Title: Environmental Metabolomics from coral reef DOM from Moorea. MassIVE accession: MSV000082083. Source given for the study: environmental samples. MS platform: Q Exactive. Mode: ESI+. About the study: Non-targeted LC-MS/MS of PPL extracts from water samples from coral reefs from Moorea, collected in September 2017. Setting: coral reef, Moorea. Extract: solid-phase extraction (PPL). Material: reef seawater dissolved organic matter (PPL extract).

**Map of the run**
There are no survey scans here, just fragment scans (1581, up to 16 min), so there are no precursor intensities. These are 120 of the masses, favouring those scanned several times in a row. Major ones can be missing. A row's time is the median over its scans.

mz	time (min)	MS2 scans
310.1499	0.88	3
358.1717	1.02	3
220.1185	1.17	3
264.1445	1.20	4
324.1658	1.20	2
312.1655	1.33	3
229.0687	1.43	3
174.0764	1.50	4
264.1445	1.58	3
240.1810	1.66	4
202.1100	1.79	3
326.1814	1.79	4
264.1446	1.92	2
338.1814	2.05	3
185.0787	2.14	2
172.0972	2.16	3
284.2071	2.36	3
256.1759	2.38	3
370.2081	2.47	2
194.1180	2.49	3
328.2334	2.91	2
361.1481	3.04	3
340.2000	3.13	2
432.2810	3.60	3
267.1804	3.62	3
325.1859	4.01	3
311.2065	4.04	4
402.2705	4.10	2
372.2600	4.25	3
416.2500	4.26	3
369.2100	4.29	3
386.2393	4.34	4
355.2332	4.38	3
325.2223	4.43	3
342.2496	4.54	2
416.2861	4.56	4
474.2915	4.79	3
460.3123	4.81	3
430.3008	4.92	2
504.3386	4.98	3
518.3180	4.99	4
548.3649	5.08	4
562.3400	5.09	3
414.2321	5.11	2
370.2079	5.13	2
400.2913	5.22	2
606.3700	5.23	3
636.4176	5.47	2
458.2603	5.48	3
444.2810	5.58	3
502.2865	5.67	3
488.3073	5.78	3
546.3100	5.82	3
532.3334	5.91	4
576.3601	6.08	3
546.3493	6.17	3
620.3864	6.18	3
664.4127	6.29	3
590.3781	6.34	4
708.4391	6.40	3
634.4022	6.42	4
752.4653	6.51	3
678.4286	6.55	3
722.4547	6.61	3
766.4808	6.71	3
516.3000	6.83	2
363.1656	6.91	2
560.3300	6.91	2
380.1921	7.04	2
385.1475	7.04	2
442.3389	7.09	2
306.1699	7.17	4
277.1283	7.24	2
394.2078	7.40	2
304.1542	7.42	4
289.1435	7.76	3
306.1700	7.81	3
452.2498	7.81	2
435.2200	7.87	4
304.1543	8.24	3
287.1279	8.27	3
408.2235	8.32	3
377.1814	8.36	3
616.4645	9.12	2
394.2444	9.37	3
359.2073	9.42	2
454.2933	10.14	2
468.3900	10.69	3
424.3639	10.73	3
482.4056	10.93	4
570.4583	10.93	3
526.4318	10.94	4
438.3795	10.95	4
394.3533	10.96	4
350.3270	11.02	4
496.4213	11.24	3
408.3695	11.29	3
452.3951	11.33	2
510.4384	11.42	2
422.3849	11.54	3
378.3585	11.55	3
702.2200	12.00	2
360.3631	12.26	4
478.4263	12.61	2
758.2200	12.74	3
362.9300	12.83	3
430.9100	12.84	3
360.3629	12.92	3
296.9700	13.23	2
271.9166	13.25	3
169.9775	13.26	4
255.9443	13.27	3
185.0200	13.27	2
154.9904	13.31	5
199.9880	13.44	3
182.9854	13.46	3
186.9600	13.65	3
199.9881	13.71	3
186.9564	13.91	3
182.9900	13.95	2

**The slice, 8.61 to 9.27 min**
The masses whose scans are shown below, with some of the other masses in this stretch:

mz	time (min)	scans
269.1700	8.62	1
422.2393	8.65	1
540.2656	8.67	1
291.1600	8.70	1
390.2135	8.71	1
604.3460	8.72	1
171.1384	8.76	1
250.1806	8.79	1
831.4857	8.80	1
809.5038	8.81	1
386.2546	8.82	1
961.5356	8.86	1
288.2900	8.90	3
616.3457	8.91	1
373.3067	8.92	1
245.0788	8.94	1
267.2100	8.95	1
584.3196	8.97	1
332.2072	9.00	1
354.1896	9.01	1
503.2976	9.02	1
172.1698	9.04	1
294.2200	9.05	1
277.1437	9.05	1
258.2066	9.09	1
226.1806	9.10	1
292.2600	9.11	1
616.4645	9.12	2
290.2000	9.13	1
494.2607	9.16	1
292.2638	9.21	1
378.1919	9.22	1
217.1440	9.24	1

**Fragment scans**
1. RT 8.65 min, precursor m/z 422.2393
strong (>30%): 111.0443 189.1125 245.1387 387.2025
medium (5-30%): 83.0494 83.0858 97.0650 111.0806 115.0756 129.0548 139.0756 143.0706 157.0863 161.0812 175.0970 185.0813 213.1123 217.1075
Ion C19H36NO9+, likely [M+NH4]+ of C19H32O9; structure open. Confidence 1.00.
Fragment ions:
- 83.0494 C5H7O+
- 83.0858 C6H11+
- 97.0650 C6H9O+
- 111.0443 C6H7O2+
- 111.0806 C7H11O+
- 115.0756 C6H11O2+
- 129.0548 C6H9O3+
- 139.0756 C8H11O2+
- 143.0706 C7H11O3+
- 157.0863 C8H13O3+
- 161.0812 C7H13O4+
- 175.0970 C8H15O4+
- 185.0813 C9H13O4+
- 189.1125 C9H17O4+
- 213.1123 C11H17O4+
- 217.1075 C10H17O5+
- 245.1387 C12H21O5+
- 387.2025 C19H31O8+

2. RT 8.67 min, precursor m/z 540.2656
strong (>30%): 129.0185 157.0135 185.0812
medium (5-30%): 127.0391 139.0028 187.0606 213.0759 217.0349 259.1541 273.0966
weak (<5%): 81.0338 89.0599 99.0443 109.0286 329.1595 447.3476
Ion C23H42NO13+, likely [M+NH4]+ of C23H38O13; structure open. Confidence 0.95.
Fragment ions:
- 81.0338 C5H5O+
- 127.0391 C6H7O3+
- 129.0185 C5H5O4+
- 157.0135 C6H5O5+
- 185.0812 C9H13O4+
- 187.0606 C8H11O5+
- 213.0759 C10H13O5+
- 217.0349 C8H9O7+
- 259.1541 C13H23O5+
- 273.0966 C12H17O7+
- 329.1595 C16H25O7+

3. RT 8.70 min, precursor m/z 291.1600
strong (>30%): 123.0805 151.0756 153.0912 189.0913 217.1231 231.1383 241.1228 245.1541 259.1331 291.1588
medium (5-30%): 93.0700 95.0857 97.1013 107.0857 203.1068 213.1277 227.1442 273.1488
Ion formula C17H23O4+; adduct and structure open. Confidence 0.97.
Fragment ions:
- 93.0700 C7H9+
- 95.0857 C7H11+
- 97.1013 C7H13+
- 107.0857 C8H11+
- 123.0805 C8H11O+
- 151.0756 C9H11O2+
- 153.0912 C9H13O2+
- 189.0913 C12H13O2+
- 203.1068 C13H15O2+
- 213.1277 C15H17O+
- 217.1231 C14H17O2+
- 227.1442 C16H19O+
- 231.1383 C15H19O2+
- 241.1228 C16H17O2+
- 245.1541 C16H21O2+
- 259.1331 C16H19O3+
- 273.1488 C17H21O3+
- 291.1588 C17H23O4+ (precursor)

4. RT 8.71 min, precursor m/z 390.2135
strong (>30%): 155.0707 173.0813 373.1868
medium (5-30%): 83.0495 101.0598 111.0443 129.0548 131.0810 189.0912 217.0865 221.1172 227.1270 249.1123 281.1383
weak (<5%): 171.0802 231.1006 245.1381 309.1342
Ion C18H32NO8+, likely [M+NH4]+ of C18H28O8; structure open. Confidence 0.96.
Fragment ions:
- 83.0495 C5H7O+
- 101.0598 C5H9O2+
- 111.0443 C6H7O2+
- 129.0548 C6H9O3+
- 155.0707 C8H11O3+
- 171.0802 C12H11O+
- 173.0813 C8H13O4+
- 189.0912 C12H13O2+
- 245.1381 C12H21O5+
- 281.1383 C15H21O5+
- 309.1342 C16H21O6+
- 373.1868 C18H29O8+
Possible structures for C18H28O8 [M+NH4]+ (probability):
- 11% O=C1CCCCC(=O)OCCOC(=O)CCCCC(=O)OCCCCO1 (in silico)
- 89% none of these

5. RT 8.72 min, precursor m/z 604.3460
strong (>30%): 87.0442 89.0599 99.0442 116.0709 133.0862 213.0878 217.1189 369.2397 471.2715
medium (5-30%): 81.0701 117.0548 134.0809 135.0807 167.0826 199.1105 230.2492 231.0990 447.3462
Small ions: 135.0807 C9H11O+, 134.0809 C5H12NO3+, 117.0548 C5H9O3+, 116.0709 C5H10NO2+, 99.0442 C5H7O2+, 89.0599 C4H9O2+, 87.0442 C4H7O2+, 81.0701 C6H9+. Often a marker: 89.0599 (polyethylene glycol unit); isomers are possible. Ranked ion formulas (unconfirmed): C29H54N3O6S2+ 0.12. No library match.

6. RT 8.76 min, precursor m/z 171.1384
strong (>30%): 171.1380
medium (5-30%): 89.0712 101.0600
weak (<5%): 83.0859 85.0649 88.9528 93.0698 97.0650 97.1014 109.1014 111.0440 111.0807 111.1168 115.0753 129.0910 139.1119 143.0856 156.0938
Ion C10H19O2+, likely [M+H]+ of C10H18O2; structure open.

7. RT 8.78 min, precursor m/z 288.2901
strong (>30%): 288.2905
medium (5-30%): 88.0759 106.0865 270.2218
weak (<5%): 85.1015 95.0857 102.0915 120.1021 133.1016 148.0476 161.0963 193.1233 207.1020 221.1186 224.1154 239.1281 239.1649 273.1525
Ion formula C17H38NO2+; adduct and structure open. Confidence 0.98.
Fragment ions:
- 85.1015 C6H13+
- 88.0759 C4H10NO+
- 95.0857 C7H11+
- 102.0915 C5H12NO+
- 106.0865 C4H12NO2+
- 120.1021 C5H14NO2+
- 288.2905 C17H38NO2+ (precursor)

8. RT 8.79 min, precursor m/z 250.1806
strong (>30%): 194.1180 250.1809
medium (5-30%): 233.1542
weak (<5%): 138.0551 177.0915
Tentatively 3,5-ditert-butyl-4-hydroxybenzamide, CC(C)(C)c1cc(C(N)=O)cc(C(C)(C)C)c1O (C15H23NO2, [M+H]+). Confidence 0.60. Likely class: Benzene and substituted derivatives.
Fragment ions:
- 138.0551 C7H8NO2+
- 177.0915 C11H13O2+
- 194.1180 C11H16NO2+
- 233.1542 C15H21O2+
- 250.1809 C15H24NO2+ (precursor)
Possible structures for C15H23NO2 [M+H]+ (probability):
- 60% 3,5-ditert-butyl-4-hydroxybenzamide, CC(C)(C)c1cc(C(N)=O)cc(C(C)(C)C)c1O
- 4% 2,3-ditert-butyl-4-hydroxybenzamide, CC(C)(C)c1c(O)ccc(C(N)=O)c1C(C)(C)C
- 36% none of these

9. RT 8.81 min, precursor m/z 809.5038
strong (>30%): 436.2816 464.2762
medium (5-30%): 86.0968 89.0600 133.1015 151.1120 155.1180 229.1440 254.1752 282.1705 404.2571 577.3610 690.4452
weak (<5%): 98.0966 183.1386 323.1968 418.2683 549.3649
Small ions: 155.1180 C8H15N2O+, 151.1120 C10H15O+, 89.0600 C4H9O2+, 86.0968 C5H12N+. No confident formula. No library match.

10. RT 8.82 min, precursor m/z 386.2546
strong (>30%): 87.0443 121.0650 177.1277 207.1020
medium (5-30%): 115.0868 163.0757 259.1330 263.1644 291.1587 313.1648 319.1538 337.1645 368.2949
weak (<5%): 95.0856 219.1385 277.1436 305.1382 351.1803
[M+NH4]+ of C20H32O6, probably Cc1cc(CCC(=O)OCCOCCOCCO)cc(C(C)(C)C)c1O. Confidence 0.77. Likely class: Benzene and substituted derivatives.
Fragment ions:
- 87.0443 C4H7O2+
- 95.0856 C7H11+
- 121.0650 C8H9O+
- 163.0757 C10H11O2+
- 177.1277 C12H17O+ from *Cc1cc(C)c(O)c(C(C)(C)C)c1
- 207.1020 C12H15O3+
- 291.1587 C17H23O4+
- 313.1648 C16H25O6+ from *c1cc(CCC(=O)OCCOCCOCCO)cc(C)c1O
Possible structures for C20H32O6 [M+NH4]+ (probability):
- 77% Cc1cc(CCC(=O)OCCOCCOCCO)cc(C(C)(C)C)c1O
- 23% none of these

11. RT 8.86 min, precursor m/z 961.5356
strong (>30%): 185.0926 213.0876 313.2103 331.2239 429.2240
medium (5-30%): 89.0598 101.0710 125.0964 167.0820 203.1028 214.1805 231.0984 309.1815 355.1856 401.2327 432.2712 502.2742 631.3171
Small ions: 167.0820 C8H11N2O2+, 125.0964 C8H13O+, 101.0710 C4H9N2O+, 89.0598 C4H9O2+. Often a marker: 89.0598 (polyethylene glycol unit); isomers are possible. No confident formula. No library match.

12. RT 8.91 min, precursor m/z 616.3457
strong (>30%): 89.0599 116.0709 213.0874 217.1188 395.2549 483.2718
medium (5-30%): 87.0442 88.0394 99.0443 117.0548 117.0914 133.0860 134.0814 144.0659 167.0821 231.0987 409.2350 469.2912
Small ions: 167.0821 C8H11N2O2+, 144.0659 C6H10NO3+, 134.0814 C5H12NO3+, 117.0914 C6H13O2+, 117.0548 C5H9O3+, 116.0709 C5H10NO2+, 99.0443 C5H7O2+, 89.0599 C4H9O2+, 88.0394 C3H6NO2+, 87.0442 C4H7O2+. Often a marker: 89.0599 (polyethylene glycol unit); isomers are possible. Ranked ion formulas (unconfirmed): C29H50N3O11+ 0.24. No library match.

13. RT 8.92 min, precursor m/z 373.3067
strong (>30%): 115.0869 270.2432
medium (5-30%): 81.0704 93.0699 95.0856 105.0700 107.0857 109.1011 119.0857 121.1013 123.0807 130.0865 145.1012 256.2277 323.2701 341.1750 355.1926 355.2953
Ion C20H41N2O4+, likely [M+H]+ of C20H40N2O4; structure open. Confidence 0.89.
Fragment ions:
- 81.0704 C6H9+
- 93.0699 C7H9+
- 95.0856 C7H11+
- 105.0700 C8H9+
- 107.0857 C8H11+
- 109.1011 C8H13+
- 115.0869 C5H11N2O+
- 119.0857 C9H11+
- 121.1013 C9H13+
- 123.0807 C8H11O+
- 130.0865 C6H12NO2+
- 145.1012 C11H13+
- 256.2277 C15H30NO2+
- 270.2432 C16H32NO2+
- 323.2701 C19H35N2O2+
- 355.2953 C20H39N2O3+
Possible structures for C20H40N2O4 [M+H]+ (probability):
- 14% CCCCCCCCCCCCC(O)CC(=O)NC(CCCN)C(=O)O (in silico)
- 86% none of these

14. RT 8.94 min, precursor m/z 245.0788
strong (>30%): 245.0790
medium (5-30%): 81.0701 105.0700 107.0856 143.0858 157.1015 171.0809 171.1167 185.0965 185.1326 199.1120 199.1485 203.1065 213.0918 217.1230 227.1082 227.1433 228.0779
Ion formula probably C12H14NaO4+.

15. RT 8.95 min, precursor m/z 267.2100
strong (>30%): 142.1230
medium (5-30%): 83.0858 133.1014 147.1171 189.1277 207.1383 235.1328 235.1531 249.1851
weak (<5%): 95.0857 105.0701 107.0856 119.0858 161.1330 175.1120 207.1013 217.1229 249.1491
Ion formula probably C20H27+. The call may need more than this one scan. Some main peaks are unassigned, so the spectrum may be mixed.

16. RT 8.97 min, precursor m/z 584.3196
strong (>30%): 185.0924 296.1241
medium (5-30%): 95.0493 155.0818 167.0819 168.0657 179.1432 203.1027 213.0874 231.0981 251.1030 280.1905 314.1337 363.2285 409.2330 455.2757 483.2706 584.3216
Ion formula probably C28H46N3O10+. Confidence 0.64.
Fragment ions:
- 95.0493 C6H7O+
- 155.0818 C7H11N2O2+
- 167.0819 C8H11N2O2+
- 168.0657 C8H10NO3+
- 179.1432 C12H19O+
- 185.0924 C8H13N2O3+
- 203.1027 C8H15N2O4+
- 213.0874 C9H13N2O4+
- 231.0981 C9H15N2O5+
- 251.1030 C12H15N2O4+
- 280.1905 C16H26NO3+
- 296.1241 C13H18N3O5+
- 363.2285 C20H31N2O4+
- 409.2330 C21H33N2O6+
- 455.2757 C23H39N2O7+
- 483.2706 C24H39N2O8+
- 584.3216 C28H46N3O10+ (precursor)

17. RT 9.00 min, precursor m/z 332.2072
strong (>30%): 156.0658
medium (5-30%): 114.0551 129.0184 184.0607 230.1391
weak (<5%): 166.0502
Ion C16H30NO6+, likely [M+H]+ of C16H29NO6; structure open. Confidence 0.98.
Fragment ions:
- 114.0551 C5H8NO2+
- 129.0184 C5H5O4+
- 156.0658 C7H10NO3+
- 166.0502 C8H8NO3+
- 230.1391 C11H20NO4+

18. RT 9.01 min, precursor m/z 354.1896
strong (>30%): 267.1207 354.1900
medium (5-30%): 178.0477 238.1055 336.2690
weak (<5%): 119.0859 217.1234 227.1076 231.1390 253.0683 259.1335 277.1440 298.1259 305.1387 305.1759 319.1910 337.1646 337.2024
Comes out with scan 17, and together they fit one molecule, C16H29NO6, as [M+H]+ there and [M+Na]+ here. So this ion is probably C16H29NNaO6+.
Fragment ions:
- 119.0859 C9H11+
- 178.0477 C7H9NNaO3+
- 217.1234 C14H17O2+
- 227.1076 C15H15O2+
- 231.1390 C15H19O2+
- 238.1055 C10H17NNaO4+
- 253.0683 C10H14NaO6+
- 259.1335 C16H19O3+
- 267.1207 C12H20NaO5+
- 277.1440 C16H21O4+
- 298.1259 C12H21NNaO6+
- 354.1900 C16H29NNaO6+ (precursor)

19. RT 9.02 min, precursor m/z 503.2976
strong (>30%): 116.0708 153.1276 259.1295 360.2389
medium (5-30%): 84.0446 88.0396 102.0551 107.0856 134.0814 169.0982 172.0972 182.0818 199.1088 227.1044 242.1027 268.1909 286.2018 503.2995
Small ions: 172.0972 C8H14NO3+, 153.1276 C10H17O+, 134.0814 C5H12NO3+, 116.0708 C5H10NO2+, 107.0856 C8H11+, 102.0551 C4H8NO2+, 88.0396 C3H6NO2+, 84.0446 C4H6NO+. No confident formula. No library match.

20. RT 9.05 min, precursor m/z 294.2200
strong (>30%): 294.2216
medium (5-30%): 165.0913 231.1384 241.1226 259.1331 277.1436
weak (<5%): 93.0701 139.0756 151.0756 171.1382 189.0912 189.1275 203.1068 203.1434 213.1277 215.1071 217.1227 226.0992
No confident formula. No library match.

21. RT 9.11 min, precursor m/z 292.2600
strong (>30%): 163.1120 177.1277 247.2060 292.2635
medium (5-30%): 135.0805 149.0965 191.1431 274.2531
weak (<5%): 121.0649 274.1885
No confident formula. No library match.

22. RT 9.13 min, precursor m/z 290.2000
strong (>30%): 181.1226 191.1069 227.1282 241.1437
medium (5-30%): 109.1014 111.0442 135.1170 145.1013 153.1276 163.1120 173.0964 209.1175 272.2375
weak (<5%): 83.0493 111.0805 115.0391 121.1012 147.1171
Small ions: 153.1276 C10H17O+, 109.1014 C8H13+. No confident formula. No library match.

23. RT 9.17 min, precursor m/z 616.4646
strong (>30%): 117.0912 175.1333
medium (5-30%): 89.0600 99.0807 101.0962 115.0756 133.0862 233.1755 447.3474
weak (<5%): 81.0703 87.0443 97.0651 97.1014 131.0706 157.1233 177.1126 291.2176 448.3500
[M+NH4]+ of C30H62O11: PPG (10), CC(O)COC(C)COC(C)COC(C)COC(C)COC(C)COC(C)COC(C)COC(C)COC(C)CO, or an isomer much like it. Confidence 0.93. Likely class: Organooxygen compounds.
Fragment ions:
- 87.0443 C4H7O2+
- 89.0600 C4H9O2+
- 97.0651 C6H9O+
- 99.0807 C6H11O+
- 101.0962 C6H13O+
- 115.0756 C6H11O2+
- 117.0912 C6H13O2+
- 175.1333 C9H19O3+
- 233.1755 C12H25O4+
Possible structures for C30H62O11 [M+NH4]+ (probability):
- 47% PPG (10), CC(O)COC(C)COC(C)COC(C)COC(C)COC(C)COC(C)COC(C)COC(C)COC(C)CO
- 10% CC(O)COC(C)COC(C)COC(C)COC(C)COCC(C)OCC(C)OCC(C)OCC(C)OCC(C)O
- 43% none of these

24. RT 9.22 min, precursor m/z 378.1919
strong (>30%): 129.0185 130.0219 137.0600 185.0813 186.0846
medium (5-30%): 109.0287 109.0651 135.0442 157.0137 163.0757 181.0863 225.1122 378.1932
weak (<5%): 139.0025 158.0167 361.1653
Tentatively Dibenzo-18-crown-6, c1ccc2c(c1)OCCOCCOc1ccccc1OCCOCCO2 or a related isomer (C20H24O6, [M+NH4]+). Confidence 0.52.
Fragment ions:
- 109.0287 C6H5O2+
- 109.0651 C7H9O+
- 129.0185 C5H5O4+
- 135.0442 C8H7O2+
- 137.0600 C8H9O2+
- 157.0137 C6H5O5+
- 163.0757 C10H11O2+
- 181.0863 C10H13O3+
- 185.0813 C9H13O4+
- 225.1122 C12H17O4+
- 361.1653 C20H25O6+
- 378.1932 C20H28NO6+ (precursor)
Possible structures for C20H24O6 [M+NH4]+ (probability):
- 10% Dibenzo-18-crown-6, c1ccc2c(c1)OCCOCCOc1ccccc1OCCOCCO2
- 90% none of these

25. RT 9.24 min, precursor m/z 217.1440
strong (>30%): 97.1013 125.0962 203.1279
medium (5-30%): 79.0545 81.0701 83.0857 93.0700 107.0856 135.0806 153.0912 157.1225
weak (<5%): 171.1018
[M+H]+ of C11H20O4, probably Dimethyl azelate, COC(=O)CCCCCCCC(=O)OC. Confidence 0.71. Likely class: Fatty Acyls.
Fragment ions:
- 79.0545 C6H7+
- 81.0701 C6H9+
- 83.0857 C6H11+
- 93.0700 C7H9+
- 97.1013 C7H13+
- 107.0856 C8H11+
- 125.0962 C8H13O+
- 135.0806 C9H11O+
- 153.0912 C9H13O2+
- 157.1225 C9H17O2+ from *CCCCCCCC(=O)OC
- 203.1279 C10H19O4+
Possible structures for C11H20O4 [M+H]+ (probability):
- 71% Dimethyl azelate, COC(=O)CCCCCCCC(=O)OC
- 4% 10-Methoxy-10-oxodecanoic acid, COC(=O)CCCCCCCCC(=O)O
- 25% none of these

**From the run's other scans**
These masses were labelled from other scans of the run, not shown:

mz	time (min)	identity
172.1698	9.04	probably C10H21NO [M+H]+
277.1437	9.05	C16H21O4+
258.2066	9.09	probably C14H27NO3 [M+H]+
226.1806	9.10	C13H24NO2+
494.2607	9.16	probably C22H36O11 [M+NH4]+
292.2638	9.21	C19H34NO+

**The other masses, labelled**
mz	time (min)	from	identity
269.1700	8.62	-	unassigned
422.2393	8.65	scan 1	probably C19H32O9 [M+NH4]+
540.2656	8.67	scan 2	probably C23H38O13 [M+NH4]+
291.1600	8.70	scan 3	C17H23O4+
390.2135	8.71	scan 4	probably C18H28O8 [M+NH4]+
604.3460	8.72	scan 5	unassigned
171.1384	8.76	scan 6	probably C10H18O2 [M+H]+
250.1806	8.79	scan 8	tentatively 3,5-ditert-butyl-4-hydroxybenzamide, C15H23NO2 [M+H]+, usually a lab contaminant
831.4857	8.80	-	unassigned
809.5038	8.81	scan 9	unassigned
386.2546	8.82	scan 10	likely Cc1cc(CCC(=O)OCCOCCOCCO)cc(C(C)(C)C)c1O, C20H32O6 [M+NH4]+, usually a lab contaminant
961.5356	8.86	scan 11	unassigned
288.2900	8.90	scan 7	C17H38NO2+
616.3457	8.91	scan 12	unassigned
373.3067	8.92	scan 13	probably C20H40N2O4 [M+H]+
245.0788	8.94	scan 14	tentatively C12H14NaO4+
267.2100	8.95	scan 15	tentatively C20H27+ (the spectrum may be mixed)
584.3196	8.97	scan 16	tentatively C28H46N3O10+
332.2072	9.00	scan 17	probably C16H29NO6 [M+H]+
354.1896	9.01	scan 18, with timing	probably [M+Na]+ of the molecule that gives 332.2072 (C16H29NO6)
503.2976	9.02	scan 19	unassigned
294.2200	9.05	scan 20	unassigned
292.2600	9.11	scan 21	unassigned
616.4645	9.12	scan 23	PPG (10) or an isomer, C30H62O11 [M+NH4]+, usually a lab contaminant
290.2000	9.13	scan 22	unassigned
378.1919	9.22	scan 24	tentatively Dibenzo-18-crown-6 or an isomer, C20H24O6 [M+NH4]+, usually a lab contaminant
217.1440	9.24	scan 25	likely Dimethyl azelate, C11H20O4 [M+H]+

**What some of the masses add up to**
- At 9.00 min, 2 masses probably come from one molecule, C16H29NO6: 332.2072 [M+H]+ and 354.1896 [M+Na]+.